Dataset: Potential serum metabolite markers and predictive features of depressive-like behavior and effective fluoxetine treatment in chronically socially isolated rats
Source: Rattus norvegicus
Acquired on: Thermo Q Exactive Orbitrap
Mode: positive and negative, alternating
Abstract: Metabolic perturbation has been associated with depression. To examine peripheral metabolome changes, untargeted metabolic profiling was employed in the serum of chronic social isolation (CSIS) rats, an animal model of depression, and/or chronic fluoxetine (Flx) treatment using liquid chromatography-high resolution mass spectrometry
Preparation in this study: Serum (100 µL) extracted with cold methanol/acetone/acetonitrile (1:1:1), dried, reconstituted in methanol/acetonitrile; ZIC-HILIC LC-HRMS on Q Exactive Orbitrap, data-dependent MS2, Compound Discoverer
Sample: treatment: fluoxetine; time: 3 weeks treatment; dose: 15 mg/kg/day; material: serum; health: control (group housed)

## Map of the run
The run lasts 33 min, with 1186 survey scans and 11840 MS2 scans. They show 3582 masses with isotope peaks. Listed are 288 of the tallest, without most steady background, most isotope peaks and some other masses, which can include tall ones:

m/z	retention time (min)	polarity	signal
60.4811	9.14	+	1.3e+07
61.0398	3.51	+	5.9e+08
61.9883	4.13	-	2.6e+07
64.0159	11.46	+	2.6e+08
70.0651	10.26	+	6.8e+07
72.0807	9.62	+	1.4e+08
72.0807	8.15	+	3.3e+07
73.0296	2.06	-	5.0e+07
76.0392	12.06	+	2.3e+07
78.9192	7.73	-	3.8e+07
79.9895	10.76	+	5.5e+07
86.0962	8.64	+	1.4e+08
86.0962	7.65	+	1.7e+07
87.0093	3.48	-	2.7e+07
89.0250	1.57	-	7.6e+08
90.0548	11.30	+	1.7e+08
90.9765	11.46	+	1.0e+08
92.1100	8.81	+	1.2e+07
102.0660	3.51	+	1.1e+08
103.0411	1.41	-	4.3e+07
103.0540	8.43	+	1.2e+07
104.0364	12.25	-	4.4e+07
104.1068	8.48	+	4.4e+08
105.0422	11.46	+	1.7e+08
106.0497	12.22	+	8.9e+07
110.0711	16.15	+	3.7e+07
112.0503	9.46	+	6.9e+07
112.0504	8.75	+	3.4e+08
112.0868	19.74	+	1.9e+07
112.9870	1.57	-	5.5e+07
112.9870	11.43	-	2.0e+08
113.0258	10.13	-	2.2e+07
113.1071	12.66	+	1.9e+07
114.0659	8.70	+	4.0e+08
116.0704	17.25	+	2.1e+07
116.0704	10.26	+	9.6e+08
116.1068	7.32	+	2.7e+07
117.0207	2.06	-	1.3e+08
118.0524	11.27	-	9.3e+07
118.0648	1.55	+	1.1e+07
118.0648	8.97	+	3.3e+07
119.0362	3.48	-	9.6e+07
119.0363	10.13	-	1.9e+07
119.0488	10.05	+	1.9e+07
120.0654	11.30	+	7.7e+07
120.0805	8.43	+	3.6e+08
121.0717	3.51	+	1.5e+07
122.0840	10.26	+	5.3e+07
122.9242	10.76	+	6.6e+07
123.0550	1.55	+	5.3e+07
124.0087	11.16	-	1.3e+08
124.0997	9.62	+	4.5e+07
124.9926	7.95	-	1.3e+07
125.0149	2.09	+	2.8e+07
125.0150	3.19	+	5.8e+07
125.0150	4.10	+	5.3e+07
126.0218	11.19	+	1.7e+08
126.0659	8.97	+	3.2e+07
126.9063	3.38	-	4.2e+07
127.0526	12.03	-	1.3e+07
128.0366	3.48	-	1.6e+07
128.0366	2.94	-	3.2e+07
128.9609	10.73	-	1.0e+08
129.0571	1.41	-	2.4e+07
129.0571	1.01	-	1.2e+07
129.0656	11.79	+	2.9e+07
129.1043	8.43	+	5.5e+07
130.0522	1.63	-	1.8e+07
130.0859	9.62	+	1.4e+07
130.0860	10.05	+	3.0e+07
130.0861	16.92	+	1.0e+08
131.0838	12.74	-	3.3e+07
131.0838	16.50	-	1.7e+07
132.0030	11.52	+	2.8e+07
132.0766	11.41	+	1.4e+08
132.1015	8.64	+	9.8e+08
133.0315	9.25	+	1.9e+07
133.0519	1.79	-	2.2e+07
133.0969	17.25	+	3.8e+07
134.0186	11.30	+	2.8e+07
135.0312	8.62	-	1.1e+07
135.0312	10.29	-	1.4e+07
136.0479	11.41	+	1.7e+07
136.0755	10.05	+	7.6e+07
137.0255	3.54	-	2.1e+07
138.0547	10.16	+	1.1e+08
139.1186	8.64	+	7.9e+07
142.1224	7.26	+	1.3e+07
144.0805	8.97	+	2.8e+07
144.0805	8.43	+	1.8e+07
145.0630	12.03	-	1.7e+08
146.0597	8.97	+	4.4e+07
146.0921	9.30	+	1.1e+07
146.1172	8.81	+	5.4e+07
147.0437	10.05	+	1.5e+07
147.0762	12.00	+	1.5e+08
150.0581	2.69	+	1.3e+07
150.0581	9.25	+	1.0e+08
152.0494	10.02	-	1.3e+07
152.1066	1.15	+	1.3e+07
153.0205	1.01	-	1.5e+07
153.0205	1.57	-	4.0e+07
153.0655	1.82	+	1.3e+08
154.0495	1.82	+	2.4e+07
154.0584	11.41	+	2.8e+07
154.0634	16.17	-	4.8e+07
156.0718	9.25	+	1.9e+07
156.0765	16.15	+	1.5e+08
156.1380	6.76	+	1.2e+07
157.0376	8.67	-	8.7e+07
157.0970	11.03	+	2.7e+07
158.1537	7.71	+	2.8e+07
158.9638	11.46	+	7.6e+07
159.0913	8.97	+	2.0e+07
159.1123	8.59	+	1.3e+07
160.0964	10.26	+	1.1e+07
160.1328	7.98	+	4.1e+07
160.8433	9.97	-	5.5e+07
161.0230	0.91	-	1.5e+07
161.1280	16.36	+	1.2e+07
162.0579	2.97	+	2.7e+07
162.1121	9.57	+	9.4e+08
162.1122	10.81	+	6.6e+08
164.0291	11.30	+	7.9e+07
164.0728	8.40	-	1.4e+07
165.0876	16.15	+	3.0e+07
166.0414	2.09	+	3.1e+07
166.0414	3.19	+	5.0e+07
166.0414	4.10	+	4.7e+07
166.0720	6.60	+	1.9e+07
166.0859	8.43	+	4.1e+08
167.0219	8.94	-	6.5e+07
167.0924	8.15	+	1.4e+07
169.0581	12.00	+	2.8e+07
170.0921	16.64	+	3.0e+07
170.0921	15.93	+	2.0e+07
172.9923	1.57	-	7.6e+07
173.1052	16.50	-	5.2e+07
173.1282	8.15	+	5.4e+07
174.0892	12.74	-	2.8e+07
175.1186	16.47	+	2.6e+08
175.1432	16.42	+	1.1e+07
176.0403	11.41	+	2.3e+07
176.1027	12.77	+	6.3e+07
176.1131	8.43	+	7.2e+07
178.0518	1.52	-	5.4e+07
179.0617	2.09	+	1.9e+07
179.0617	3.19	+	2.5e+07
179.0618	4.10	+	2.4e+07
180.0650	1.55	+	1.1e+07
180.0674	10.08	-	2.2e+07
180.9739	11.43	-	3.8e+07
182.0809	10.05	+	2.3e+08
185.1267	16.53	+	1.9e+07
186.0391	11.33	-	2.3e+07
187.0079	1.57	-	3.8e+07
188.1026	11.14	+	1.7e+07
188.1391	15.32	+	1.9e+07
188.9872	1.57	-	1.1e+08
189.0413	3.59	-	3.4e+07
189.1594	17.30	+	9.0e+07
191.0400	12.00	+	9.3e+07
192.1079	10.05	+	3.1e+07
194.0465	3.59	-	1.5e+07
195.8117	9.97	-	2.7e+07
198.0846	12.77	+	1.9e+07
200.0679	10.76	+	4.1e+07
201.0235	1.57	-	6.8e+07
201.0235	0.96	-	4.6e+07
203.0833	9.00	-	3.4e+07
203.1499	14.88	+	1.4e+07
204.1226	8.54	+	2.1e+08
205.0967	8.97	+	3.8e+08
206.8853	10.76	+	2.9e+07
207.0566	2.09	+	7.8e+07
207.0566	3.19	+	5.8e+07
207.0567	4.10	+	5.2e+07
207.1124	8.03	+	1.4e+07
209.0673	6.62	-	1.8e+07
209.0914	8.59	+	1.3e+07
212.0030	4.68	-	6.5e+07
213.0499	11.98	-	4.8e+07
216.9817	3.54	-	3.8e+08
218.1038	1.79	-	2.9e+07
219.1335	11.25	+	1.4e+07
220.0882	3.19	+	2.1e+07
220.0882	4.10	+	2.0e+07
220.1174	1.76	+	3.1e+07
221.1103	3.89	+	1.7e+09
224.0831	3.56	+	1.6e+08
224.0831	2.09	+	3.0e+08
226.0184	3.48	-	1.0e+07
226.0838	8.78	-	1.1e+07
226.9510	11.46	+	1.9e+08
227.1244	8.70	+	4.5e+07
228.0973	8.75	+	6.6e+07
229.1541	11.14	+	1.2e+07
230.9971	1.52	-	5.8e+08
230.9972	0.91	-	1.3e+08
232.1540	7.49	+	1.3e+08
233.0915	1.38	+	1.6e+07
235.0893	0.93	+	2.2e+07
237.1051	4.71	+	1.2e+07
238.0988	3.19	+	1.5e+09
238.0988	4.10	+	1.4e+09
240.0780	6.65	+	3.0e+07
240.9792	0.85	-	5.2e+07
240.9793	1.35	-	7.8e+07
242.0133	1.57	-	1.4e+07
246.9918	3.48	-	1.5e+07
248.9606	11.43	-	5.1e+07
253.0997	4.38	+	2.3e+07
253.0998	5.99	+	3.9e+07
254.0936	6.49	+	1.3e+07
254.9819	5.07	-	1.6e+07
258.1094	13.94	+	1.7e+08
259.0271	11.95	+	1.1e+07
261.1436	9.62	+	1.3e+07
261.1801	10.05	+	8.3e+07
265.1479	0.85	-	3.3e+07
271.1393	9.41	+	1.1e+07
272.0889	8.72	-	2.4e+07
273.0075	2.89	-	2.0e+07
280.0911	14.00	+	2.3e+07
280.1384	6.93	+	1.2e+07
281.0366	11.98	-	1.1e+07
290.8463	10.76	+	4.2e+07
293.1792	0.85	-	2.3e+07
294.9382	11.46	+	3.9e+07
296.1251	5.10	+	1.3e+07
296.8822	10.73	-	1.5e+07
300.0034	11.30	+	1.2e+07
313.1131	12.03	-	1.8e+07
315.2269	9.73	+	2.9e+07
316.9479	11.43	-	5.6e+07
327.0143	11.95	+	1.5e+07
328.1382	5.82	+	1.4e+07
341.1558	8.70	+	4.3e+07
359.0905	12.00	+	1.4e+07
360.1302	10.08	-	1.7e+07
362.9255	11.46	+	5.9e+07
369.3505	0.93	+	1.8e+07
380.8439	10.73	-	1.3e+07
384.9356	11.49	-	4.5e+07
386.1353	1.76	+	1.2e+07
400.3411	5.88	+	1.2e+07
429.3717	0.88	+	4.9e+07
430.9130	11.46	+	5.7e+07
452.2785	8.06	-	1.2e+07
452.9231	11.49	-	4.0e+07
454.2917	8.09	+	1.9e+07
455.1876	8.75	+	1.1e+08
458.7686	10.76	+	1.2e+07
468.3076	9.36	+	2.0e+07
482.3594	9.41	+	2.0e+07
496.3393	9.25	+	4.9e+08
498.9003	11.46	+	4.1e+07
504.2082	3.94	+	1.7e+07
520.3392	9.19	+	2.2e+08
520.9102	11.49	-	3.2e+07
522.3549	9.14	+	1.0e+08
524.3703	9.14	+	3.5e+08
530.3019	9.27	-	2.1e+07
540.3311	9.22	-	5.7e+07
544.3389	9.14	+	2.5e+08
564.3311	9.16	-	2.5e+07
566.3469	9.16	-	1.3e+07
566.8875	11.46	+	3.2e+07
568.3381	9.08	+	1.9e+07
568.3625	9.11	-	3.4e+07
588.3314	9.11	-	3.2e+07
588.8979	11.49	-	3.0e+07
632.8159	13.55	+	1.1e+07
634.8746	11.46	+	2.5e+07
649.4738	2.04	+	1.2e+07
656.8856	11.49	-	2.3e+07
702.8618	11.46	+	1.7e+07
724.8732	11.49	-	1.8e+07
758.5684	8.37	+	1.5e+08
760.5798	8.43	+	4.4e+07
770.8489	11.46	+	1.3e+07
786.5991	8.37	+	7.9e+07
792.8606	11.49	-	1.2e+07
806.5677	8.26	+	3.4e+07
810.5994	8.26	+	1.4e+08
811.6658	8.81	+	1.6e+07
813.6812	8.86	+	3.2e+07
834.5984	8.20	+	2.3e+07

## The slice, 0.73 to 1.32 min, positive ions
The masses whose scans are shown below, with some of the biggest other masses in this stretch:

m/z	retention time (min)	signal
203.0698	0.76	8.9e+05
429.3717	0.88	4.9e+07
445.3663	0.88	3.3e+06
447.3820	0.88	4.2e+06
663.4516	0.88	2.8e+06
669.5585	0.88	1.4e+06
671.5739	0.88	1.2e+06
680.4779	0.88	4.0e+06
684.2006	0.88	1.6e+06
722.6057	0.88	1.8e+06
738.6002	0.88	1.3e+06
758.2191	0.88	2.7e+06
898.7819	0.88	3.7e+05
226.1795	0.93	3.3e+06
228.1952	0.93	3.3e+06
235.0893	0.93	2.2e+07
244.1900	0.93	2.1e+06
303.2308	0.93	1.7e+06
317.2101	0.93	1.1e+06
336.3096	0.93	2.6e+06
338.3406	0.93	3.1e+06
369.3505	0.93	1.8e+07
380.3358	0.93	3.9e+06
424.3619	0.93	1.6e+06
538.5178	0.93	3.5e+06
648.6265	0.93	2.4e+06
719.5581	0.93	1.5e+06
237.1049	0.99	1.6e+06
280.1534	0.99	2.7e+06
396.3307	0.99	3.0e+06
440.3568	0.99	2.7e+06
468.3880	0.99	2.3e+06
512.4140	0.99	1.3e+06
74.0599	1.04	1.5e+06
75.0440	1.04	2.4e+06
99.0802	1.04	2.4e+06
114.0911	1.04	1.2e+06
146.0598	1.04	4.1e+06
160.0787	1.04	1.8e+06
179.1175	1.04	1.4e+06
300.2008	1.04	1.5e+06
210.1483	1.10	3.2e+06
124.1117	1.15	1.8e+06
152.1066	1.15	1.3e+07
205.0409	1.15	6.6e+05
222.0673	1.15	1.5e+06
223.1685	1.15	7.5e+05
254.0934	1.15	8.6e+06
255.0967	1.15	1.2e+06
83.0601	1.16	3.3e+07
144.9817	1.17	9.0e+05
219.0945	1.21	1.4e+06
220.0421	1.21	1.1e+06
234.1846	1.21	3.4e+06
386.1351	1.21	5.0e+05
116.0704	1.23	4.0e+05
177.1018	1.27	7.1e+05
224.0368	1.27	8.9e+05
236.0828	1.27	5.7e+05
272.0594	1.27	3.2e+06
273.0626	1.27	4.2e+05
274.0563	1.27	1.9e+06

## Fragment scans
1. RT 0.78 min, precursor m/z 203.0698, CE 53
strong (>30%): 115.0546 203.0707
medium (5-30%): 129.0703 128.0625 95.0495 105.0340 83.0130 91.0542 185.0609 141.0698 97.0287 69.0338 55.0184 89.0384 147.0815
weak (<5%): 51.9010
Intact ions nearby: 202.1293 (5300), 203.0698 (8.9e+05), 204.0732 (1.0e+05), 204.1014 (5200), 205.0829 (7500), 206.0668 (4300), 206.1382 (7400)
The ion is C12H11O3+. (p = 1.00).
Annotated peaks:
  203.0707 = C12H11O3+ (precursor)
  185.0609 = C12H9O2+ loss of H2O
  147.0815 = C10H11O+ loss of C2O2
  141.0698 = C11H9+ loss of CH2O3
  129.0703 = C10H9+ loss of C2H2O3
  128.0625 = C10H8+•
  115.0546 = C9H7+ loss of C3H4O3
  105.0340 = C7H5O+ loss of C5H6O2
  97.0287 = C5H5O2+ loss of C7H6O
  95.0495 = C6H7O+ loss of C6H4O2
  91.0542 = C7H7+ loss of C5H4O3
  89.0384 = C7H5+ loss of C5H6O3
  83.0130 = C4H3O2+ loss of C8H8O
  69.0338 = C4H5O+ loss of C8H6O2
  55.0184 = C3H3O+ loss of C9H8O2

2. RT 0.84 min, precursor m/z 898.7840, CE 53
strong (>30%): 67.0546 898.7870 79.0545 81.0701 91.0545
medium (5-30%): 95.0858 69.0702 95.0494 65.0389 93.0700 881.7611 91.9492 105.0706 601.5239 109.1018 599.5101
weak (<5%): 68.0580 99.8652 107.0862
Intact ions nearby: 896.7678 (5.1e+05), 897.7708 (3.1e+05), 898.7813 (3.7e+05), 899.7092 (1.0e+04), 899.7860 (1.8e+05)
C57H104NO6+; most likely C57H100O6 as [M+NH4]+. No structure assigned. (p = 0.93). Likely class: Glycerolipids.
Annotated peaks:
  898.7870 = C57H104NO6+ (precursor)
  881.7611 = C57H101O6+ loss of NH3
  109.1018 = C8H13+
  107.0862 = C8H11+
  105.0706 = C8H9+
  95.0858 = C7H11+
  95.0494 = C6H7O+
  93.0700 = C7H9+
  91.0545 = C7H7+
  81.0701 = C6H9+
  79.0545 = C6H7+
  69.0702 = C5H9+
  67.0546 = C5H7+
  65.0389 = C5H5+

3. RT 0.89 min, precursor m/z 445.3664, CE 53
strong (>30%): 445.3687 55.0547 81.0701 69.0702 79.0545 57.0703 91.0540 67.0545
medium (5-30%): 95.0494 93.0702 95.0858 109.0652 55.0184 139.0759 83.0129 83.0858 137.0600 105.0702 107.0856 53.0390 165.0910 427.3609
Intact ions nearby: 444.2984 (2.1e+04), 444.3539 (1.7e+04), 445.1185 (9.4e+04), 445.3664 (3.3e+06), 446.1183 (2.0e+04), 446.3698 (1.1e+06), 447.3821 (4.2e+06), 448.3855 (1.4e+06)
The ion is C29H49O3+. (p = 0.98).
Annotated peaks:
  445.3687 = C29H49O3+ (precursor)
  165.0910 = C10H13O2+
  139.0759 = C8H11O2+
  137.0600 = C8H9O2+
  109.0652 = C7H9O+
  107.0856 = C8H11+
  105.0702 = C8H9+
  95.0858 = C7H11+
  95.0494 = C6H7O+
  93.0702 = C7H9+
  91.0540 = C7H7+
  83.0858 = C6H11+
  83.0129 = C4H3O2+
  81.0701 = C6H9+
  79.0545 = C6H7+
  69.0702 = C5H9+
  67.0545 = C5H7+
  57.0703 = C4H9+
  55.0547 = C4H7+
  55.0184 = C3H3O+
  53.0390 = C4H5+

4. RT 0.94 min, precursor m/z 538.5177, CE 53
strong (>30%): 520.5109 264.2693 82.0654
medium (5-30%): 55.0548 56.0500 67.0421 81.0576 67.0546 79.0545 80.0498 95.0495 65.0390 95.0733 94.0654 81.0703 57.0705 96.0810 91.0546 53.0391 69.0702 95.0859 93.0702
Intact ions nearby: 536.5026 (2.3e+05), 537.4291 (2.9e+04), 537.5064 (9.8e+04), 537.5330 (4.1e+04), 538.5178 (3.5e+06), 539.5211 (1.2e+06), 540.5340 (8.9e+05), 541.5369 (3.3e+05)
C34H68NO3+; most likely C34H67NO3 as [M+H]+. No structure assigned. (p = 1.00). Likely class: Sphingolipids.
Annotated peaks:
  520.5109 = C34H66NO2+ loss of H2O
  264.2693 = C18H34N+
  96.0810 = C6H10N+
  95.0859 = C7H11+
  95.0495 = C6H7O+
  94.0654 = C6H8N+
  93.0702 = C7H9+
  91.0546 = C7H7+
  82.0654 = C5H8N+
  81.0703 = C6H9+
  80.0498 = C5H6N+
  79.0545 = C6H7+
  69.0702 = C5H9+
  67.0546 = C5H7+
  65.0390 = C5H5+
  57.0705 = C4H9+
  56.0500 = C3H6N+
  55.0548 = C4H7+
  53.0391 = C4H5+

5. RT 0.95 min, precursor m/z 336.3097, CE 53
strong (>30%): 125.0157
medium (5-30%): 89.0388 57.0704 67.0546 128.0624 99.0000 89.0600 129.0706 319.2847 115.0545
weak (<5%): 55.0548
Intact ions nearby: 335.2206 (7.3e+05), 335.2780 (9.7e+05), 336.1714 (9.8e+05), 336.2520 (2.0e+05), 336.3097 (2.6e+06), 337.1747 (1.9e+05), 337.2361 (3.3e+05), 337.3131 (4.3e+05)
Tentative composition C18H42NO4+. This spectrum alone may not be enough to confirm it. Some main peaks are unassigned, so the spectrum may be mixed.

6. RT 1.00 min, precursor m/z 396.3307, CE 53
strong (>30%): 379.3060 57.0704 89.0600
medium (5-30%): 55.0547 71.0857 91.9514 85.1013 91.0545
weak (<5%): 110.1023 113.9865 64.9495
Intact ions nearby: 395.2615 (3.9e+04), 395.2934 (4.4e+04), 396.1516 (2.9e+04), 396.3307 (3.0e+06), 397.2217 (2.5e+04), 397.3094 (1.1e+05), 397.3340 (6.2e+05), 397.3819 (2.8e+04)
C20H46NO6+; most likely C20H42O6 as [M+NH4]+. No structure assigned. A better scan would help confirm this. (p = 0.92).
Chance of each structure for C20H42O6 [M+NH4]+:
  2-[2-[2-[2-(2-decoxyethoxy)ethoxy]ethoxy]ethoxy]ethanol, CCCCCCCCCCOCCOCCOCCOCCOCCO, p=0.47
  CCCCC(C)CCCCOCCOCCOCCOCCOCCO, p=0.06
  CCCCCCC(C)CCOCCOCCOCCOCCOCCO, p=0.04
  CC(C)CCCCCCCOCCOCCOCCOCCOCCO, p=0.03
  CCCCCC(C)CCCOCCOCCOCCOCCOCCO, p=0.03
  something else, p=0.37
Annotated peaks:
  379.3060 = C20H43O6+ loss of NH3
  91.0545 = C7H7+
  89.0600 = C4H9O2+
  85.1013 = C6H13+
  71.0857 = C5H11+
  57.0704 = C4H9+
  55.0547 = C4H7+

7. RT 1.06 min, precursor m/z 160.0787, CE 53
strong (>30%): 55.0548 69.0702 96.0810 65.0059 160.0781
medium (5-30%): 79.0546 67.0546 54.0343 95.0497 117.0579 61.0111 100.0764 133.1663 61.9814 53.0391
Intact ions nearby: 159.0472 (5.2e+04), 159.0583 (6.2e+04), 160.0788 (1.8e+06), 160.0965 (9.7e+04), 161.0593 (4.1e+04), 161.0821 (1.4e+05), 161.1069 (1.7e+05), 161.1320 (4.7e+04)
The ion is C7H14NOS+. (p = 0.99).
Annotated peaks:
  160.0781 = C7H14NOS+ (precursor)
  100.0764 = C5H10NO+ loss of C2H4S
  96.0810 = C6H10N+ loss of CH4OS
  95.0497 = C6H7O+
  79.0546 = C6H7+
  69.0702 = C5H9+ loss of C2H5NOS
  67.0546 = C5H7+ loss of C2H7NOS
  65.0059 = CH5OS+ loss of C6H9N
  61.0111 = C2H5S+ loss of C5H9NO
  55.0548 = C4H7+ loss of C3H7NOS
  54.0343 = C3H4N+ loss of C4H10OS
  53.0391 = C4H5+ loss of C3H9NOS

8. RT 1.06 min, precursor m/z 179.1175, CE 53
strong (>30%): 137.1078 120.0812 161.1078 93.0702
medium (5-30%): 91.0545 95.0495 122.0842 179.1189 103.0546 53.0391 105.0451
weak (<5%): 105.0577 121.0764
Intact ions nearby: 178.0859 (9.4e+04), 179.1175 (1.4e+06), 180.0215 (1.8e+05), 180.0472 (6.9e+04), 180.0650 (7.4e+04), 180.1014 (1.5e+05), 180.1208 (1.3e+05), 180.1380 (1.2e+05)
The ion is C10H15N2O+. (p = 1.00).
Annotated peaks:
  179.1189 = C10H15N2O+ (precursor)
  161.1078 = C10H13N2+ loss of H2O
  137.1078 = C8H13N2+ loss of C2H2O
  121.0764 = C7H9N2+ loss of C3H6O
  120.0812 = C8H10N+ loss of C2H5NO
  105.0451 = C6H5N2+ loss of C4H10O
  103.0546 = C8H7+ loss of C2H8N2O
  95.0495 = C6H7O+ loss of C4H8N2
  93.0702 = C7H9+ loss of C3H6N2O
  91.0545 = C7H7+ loss of C3H8N2O
  53.0391 = C4H5+ loss of C6H10N2O

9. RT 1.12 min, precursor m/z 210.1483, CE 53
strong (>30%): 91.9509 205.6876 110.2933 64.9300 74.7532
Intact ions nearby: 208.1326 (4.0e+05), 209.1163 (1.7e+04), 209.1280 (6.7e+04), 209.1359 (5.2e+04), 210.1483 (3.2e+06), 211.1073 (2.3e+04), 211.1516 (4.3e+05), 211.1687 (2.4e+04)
The ion is C12H20NO2+. A better scan would help confirm this. Some main peaks are unassigned, so the spectrum may be mixed.

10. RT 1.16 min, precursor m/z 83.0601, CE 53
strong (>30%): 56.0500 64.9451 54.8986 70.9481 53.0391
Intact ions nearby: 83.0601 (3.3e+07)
C4H7N2+; most likely C4H6N2 as [M+H]+. No structure assigned.

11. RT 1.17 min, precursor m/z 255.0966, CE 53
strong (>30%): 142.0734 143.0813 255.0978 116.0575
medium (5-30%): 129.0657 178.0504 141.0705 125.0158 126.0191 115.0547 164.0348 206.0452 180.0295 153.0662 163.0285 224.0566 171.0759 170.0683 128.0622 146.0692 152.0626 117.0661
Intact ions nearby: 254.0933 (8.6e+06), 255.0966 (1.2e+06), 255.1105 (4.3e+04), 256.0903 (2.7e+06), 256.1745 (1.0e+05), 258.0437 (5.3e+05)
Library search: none. Formula: undetermined. Precursor loses CH5N to 224.0566, C3H9NO2 to 164.0348.

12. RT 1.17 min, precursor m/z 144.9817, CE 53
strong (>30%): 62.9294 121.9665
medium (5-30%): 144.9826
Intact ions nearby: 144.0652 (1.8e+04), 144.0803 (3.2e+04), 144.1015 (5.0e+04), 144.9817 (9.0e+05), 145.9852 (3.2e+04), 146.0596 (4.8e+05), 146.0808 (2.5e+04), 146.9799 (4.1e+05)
Reads as inorganic or metal-containing ion. (p = 0.65)

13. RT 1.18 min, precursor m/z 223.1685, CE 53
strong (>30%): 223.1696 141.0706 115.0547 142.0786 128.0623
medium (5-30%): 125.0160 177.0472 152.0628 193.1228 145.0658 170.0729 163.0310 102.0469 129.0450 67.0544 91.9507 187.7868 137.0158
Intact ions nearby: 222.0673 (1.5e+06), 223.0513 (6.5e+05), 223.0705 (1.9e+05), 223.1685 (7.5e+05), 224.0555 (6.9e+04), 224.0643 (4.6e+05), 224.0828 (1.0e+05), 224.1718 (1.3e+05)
Tentative composition C14H23O2+. Some main peaks are unassigned, so the spectrum may be mixed. The spectrum may be mixed.

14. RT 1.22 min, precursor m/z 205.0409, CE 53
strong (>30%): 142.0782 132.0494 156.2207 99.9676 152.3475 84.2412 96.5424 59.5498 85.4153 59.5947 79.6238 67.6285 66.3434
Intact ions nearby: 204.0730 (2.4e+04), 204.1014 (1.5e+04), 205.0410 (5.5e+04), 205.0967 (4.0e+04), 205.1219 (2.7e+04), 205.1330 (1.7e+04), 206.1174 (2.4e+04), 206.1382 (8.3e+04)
The ion is C12H10ClO+. A better scan would help confirm this. Some main peaks are unassigned, so the spectrum may be mixed. The spectrum may be mixed.

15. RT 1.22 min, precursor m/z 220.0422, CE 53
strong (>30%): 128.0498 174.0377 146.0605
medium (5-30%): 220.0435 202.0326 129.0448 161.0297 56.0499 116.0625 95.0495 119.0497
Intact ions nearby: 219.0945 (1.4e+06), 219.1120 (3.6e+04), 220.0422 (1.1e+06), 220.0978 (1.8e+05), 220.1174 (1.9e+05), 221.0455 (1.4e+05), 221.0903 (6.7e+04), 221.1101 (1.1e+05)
The ion is C11H10NO2S+. (p = 1.00).
Annotated peaks:
  220.0435 = C11H10NO2S+ (precursor)
  202.0326 = C11H8NOS+ loss of H2O
  174.0377 = C10H8NS+ loss of CH2O2
  146.0605 = C9H8NO+ loss of C2H2OS
  128.0498 = C9H6N+ loss of C2H4O2S
  119.0497 = C8H7O+ loss of C3H3NOS
  95.0495 = C6H7O+ loss of C5H3NOS
  56.0499 = C3H6N+ loss of C8H4O2S

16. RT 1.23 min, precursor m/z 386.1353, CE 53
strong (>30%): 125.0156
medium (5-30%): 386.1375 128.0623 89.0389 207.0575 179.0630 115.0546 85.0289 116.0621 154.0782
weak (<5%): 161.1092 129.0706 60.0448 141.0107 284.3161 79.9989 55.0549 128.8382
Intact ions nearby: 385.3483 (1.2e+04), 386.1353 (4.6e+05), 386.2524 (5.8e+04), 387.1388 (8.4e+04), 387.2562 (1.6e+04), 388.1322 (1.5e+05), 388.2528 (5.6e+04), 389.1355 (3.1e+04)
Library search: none. Formula candidates: C17H25NO7P+ 0.32; C18H25ClNO6+ 0.21.

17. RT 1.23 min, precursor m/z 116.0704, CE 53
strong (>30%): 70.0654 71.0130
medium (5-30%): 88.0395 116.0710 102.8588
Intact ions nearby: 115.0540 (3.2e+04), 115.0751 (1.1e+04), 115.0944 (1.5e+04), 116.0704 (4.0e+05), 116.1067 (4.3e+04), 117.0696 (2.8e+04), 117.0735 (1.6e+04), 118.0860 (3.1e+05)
C5H10NO2+; most likely C5H9NO2 as [M+H]+. No structure assigned. (p = 0.88). Likely class: Carboxylic acids and derivatives.
Chance of each structure for C5H9NO2 [M+H]+:
  Proline, O=C(O)C1CCCN1, p=0.41
  something else, p=0.59
Annotated peaks:
  116.0710 = C5H10NO2+ (precursor)
  88.0395 = C3H6NO2+ loss of C2H4
  71.0130 = C3H3O2+ loss of C2H7N
  70.0654 = C4H8N+ loss of CH2O2

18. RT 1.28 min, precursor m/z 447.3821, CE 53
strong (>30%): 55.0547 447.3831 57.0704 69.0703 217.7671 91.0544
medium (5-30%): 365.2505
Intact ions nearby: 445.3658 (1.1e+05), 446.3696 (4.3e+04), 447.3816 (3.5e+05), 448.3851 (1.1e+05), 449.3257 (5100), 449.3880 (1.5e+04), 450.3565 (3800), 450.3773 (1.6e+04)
C29H51O3+; most likely C29H50O3 as [M+H]+. No structure assigned. (p = 0.70).
Chance of each structure for C29H50O3 [M+H]+:
  Tocopherylquinone, CC1=C(C)C(=O)C(CCC(C)(O)CCCC(C)CCCC(C)CCCC(C)C)=C(C)C1=O, p=0.46
  2-butyl-3-(3,5-ditert-butyl-4-hydroxyphenyl)undecanoic acid, CCCCCCCCC(c1cc(C(C)(C)C)c(O)c(C(C)(C)C)c1)C(CCCC)C(=O)O, p=0.10
  3-(3,5-ditert-butyl-4-hydroxyphenyl)pentadecanoic acid, CCCCCCCCCCCCC(CC(=O)O)c1cc(C(C)(C)C)c(O)c(C(C)(C)C)c1, p=0.06
  something else, p=0.38
Annotated peaks:
  447.3831 = C29H51O3+ (precursor)
  91.0544 = C7H7+
  69.0703 = C5H9+
  57.0704 = C4H9+
  55.0547 = C4H7+

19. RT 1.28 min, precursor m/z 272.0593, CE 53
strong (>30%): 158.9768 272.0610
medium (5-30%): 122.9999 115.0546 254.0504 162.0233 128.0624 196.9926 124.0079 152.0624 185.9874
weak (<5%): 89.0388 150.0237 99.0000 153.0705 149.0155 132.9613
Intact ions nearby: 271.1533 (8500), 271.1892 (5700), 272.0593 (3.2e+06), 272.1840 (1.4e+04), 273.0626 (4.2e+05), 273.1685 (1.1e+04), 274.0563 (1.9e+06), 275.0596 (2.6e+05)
C13H16Cl2NO+; most likely C13H15Cl2NO as [M+H]+. No structure assigned. (p = 0.80). Likely class: Benzene and substituted derivatives.
Chance of each structure for C13H15Cl2NO [M+H]+:
  CNC1(c2cccc(Cl)c2Cl)CCCCC1=O (in silico), p=0.09
  CNC1(c2ccc(Cl)c(Cl)c2)CCCCC1=O (in silico), p=0.05
  something else, p=0.86
Annotated peaks:
  272.0610 = C13H16Cl2NO+ (precursor)
  254.0504 = C13H14Cl2N+ loss of H2O
  196.9926 = C10H7Cl2+ loss of C3H9NO
  185.9874 = C8H6Cl2N+ loss of C5H10O
  158.9768 = C7H5Cl2+ loss of C6H11NO
  149.0155 = C9H6Cl+ loss of C4H10ClNO
  132.9613 = C5H3Cl2+ loss of C8H13NO
  122.9999 = C7H4Cl+ loss of C6H12ClNO
  115.0546 = C9H7+ loss of C4H9Cl2NO
  99.0000 = C5H4Cl+ loss of C8H12ClNO
  89.0388 = C7H5+ loss of C6H11Cl2NO

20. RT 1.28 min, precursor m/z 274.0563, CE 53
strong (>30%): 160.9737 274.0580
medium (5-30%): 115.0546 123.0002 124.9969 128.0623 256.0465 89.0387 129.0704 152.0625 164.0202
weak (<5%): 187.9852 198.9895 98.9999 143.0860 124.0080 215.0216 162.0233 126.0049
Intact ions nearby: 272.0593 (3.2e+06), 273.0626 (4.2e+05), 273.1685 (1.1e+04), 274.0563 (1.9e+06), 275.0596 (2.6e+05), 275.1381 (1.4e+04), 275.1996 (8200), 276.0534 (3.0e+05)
Tentative composition C13H16Cl2NO+. What was isolated is the M+2 isotope of that ion.

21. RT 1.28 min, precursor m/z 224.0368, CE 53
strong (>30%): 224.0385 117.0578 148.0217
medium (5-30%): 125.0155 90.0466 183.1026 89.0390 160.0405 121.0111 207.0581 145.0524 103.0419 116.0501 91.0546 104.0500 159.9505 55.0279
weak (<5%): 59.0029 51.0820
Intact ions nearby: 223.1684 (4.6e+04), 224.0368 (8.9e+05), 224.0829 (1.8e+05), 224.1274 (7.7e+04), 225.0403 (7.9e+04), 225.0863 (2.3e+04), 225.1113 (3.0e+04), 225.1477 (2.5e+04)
Tentative composition C10H10NO3S+. (p = 0.70).
Chance of each structure for C10H9NO3S [M+H]+:
  2-methylsulfonyl-1H-indole-3-carbaldehyde, CS(=O)(=O)c1[nH]c2ccccc2c1C=O, p=0.33
  3-methylsulfonyl-1H-quinolin-4-one, CS(=O)(=O)c1c[nH]c2ccccc2c1=O, p=0.23
  something else, p=0.44
Annotated peaks:
  224.0385 = C10H10NO3S+ (precursor)
  160.0405 = C9H6NO2+ loss of CH4OS
  148.0217 = C8H6NS+ loss of C2H4O3
  145.0524 = C9H7NO+•
  121.0111 = C7H5S+ loss of C3H5NO3
  117.0578 = C8H7N+•
  116.0501 = C8H6N+ loss of C2H4O3S
  104.0500 = C7H6N+ loss of C3H4O3S
  91.0546 = C7H7+ loss of C3H3NO3S
  90.0466 = C7H6+•
  89.0390 = C7H5+ loss of C3H5NO3S

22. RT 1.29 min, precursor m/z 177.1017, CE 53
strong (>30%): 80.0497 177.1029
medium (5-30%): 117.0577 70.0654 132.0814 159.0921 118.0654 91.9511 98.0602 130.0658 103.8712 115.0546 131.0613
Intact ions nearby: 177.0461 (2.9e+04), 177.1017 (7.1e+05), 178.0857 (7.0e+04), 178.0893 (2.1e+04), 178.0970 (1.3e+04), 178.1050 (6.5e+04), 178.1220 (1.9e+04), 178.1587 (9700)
Formula C10H12N2O, ion [M+H]+. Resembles N-Formylnornicotine (O=CN1CCCC1c1cccnc1) but not peak for peak; possibly an isomer.
Annotated peaks:
  177.1029 = C10H13N2O+ (precursor)
  159.0921 = C10H11N2+ loss of H2O
  132.0814 = C9H10N+ loss of CH3NO
  131.0613 = C8H7N2+ loss of C2H6O
  130.0658 = C9H8N+ loss of CH5NO
  118.0654 = C8H8N+ loss of C2H5NO
  117.0577 = C8H7N+•
  115.0546 = C9H7+ loss of CH6N2O
  98.0602 = C5H8NO+ loss of C5H5N
  80.0497 = C5H6N+ loss of C5H7NO
  70.0654 = C4H8N+ loss of C6H5NO

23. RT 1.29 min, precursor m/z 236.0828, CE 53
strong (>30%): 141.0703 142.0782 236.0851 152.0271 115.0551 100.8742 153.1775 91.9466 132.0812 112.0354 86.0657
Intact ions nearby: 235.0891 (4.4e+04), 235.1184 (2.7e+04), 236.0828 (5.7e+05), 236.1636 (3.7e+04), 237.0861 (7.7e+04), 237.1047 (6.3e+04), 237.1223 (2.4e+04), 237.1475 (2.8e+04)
C13H15ClNO+; most likely C13H14ClNO as [M+H]+. No structure assigned. (p = 0.92). Likely class: Benzene and substituted derivatives. A better scan would help confirm this.
Chance of each structure for C13H14ClNO [M+H]+:
  6-(2-chlorophenyl)-6-(methylamino)cyclohex-2-en-1-one, CNC1(c2ccccc2Cl)CCC=CC1=O, p=0.46
  something else, p=0.54
Annotated peaks:
  236.0851 = C13H15ClNO+ (precursor)
  152.0271 = C8H7ClN+ loss of C5H8O
  142.0782 = C11H10+•
  141.0703 = C11H9+ loss of C2H6ClNO
  132.0812 = C9H10N+ loss of C4H5ClO
  115.0551 = C9H7+ loss of C4H8ClNO

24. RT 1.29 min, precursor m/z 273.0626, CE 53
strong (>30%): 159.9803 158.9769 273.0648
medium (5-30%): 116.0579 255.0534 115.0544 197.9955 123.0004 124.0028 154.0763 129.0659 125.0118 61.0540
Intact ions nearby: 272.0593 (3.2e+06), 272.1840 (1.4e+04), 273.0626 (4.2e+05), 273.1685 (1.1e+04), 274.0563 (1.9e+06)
Tentative composition C13H16Cl2NO+. What was isolated is the M+1 isotope of that ion.

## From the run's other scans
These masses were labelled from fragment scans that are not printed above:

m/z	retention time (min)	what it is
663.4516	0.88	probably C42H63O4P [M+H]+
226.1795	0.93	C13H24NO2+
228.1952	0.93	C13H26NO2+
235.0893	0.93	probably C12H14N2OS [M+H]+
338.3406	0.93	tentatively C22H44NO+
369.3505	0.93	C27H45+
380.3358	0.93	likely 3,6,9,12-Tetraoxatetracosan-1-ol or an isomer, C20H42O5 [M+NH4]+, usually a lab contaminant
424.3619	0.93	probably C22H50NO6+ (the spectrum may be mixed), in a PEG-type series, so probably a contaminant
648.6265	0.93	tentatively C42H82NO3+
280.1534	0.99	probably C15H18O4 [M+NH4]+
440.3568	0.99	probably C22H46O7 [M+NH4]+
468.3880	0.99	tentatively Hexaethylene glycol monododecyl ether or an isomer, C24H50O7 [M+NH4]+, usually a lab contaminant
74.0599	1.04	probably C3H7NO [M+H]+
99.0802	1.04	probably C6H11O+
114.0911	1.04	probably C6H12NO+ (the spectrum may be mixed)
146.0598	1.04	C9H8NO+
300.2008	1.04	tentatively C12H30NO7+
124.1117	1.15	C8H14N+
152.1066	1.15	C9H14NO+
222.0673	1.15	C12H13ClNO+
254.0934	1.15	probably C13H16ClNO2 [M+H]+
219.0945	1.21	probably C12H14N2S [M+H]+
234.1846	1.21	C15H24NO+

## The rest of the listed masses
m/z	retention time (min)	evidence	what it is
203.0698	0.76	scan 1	C12H11O3+
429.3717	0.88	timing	probably [M+H-H2O]+ of the molecule that gives 447.3820 (C29H50O3)
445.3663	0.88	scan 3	C29H49O3+
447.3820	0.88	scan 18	probably C29H50O3 [M+H]+
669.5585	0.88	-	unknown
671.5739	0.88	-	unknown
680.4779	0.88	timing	probably [M+NH4]+ of the molecule that gives 663.4516 (C42H63O4P)
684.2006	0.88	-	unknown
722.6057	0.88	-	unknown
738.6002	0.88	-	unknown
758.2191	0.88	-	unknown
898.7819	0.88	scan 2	probably C57H100O6 [M+NH4]+
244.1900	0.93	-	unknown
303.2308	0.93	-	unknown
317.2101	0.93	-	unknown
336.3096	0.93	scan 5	tentatively C18H42NO4+ (the spectrum may be mixed), in a PEG-type series, so probably a contaminant
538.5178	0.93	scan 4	probably C34H67NO3 [M+H]+
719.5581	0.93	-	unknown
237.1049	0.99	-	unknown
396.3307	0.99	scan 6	probably C20H42O6 [M+NH4]+
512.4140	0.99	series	likely an ethoxylated polymer, one of a series with steps of C2H4O
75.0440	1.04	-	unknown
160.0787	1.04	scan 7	C7H14NOS+
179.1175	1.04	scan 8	C10H15N2O+
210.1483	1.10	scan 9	probably C12H20NO2+ (the spectrum may be mixed)
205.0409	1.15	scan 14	probably C12H10ClO+ (the spectrum may be mixed)
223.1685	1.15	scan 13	tentatively C14H23O2+ (the spectrum may be mixed)
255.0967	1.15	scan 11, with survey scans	probably an isotope peak of 254.0934
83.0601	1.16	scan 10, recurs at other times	probably C4H6N2 [M+H]+ (perhaps background, or a peak's tail)
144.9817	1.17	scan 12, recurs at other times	probably an inorganic or metal-containing ion (perhaps background, or a peak's tail)
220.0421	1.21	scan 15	C11H10NO2S+
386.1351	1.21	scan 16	unknown
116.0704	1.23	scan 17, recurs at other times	probably C5H9NO2 [M+H]+ (perhaps background, or a peak's tail)
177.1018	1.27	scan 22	tentatively N-Formylnornicotine or an isomer, C10H12N2O [M+H]+
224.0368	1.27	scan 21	tentatively C10H10NO3S+
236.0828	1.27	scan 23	probably C13H14ClNO [M+H]+
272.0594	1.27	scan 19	probably C13H15Cl2NO [M+H]+
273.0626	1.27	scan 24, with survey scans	probably an isotope peak of 272.0594
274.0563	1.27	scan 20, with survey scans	probably an isotope peak of 272.0594

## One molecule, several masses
- At 0.88 min, 2 masses probably come from one molecule, C29H50O3: 447.3820 [M+H]+ and 429.3717 [M+H-H2O]+.
- At 0.88 min, 2 masses probably come from one molecule, C42H63O4P: 663.4516 [M+H]+ and 680.4779 [M+NH4]+.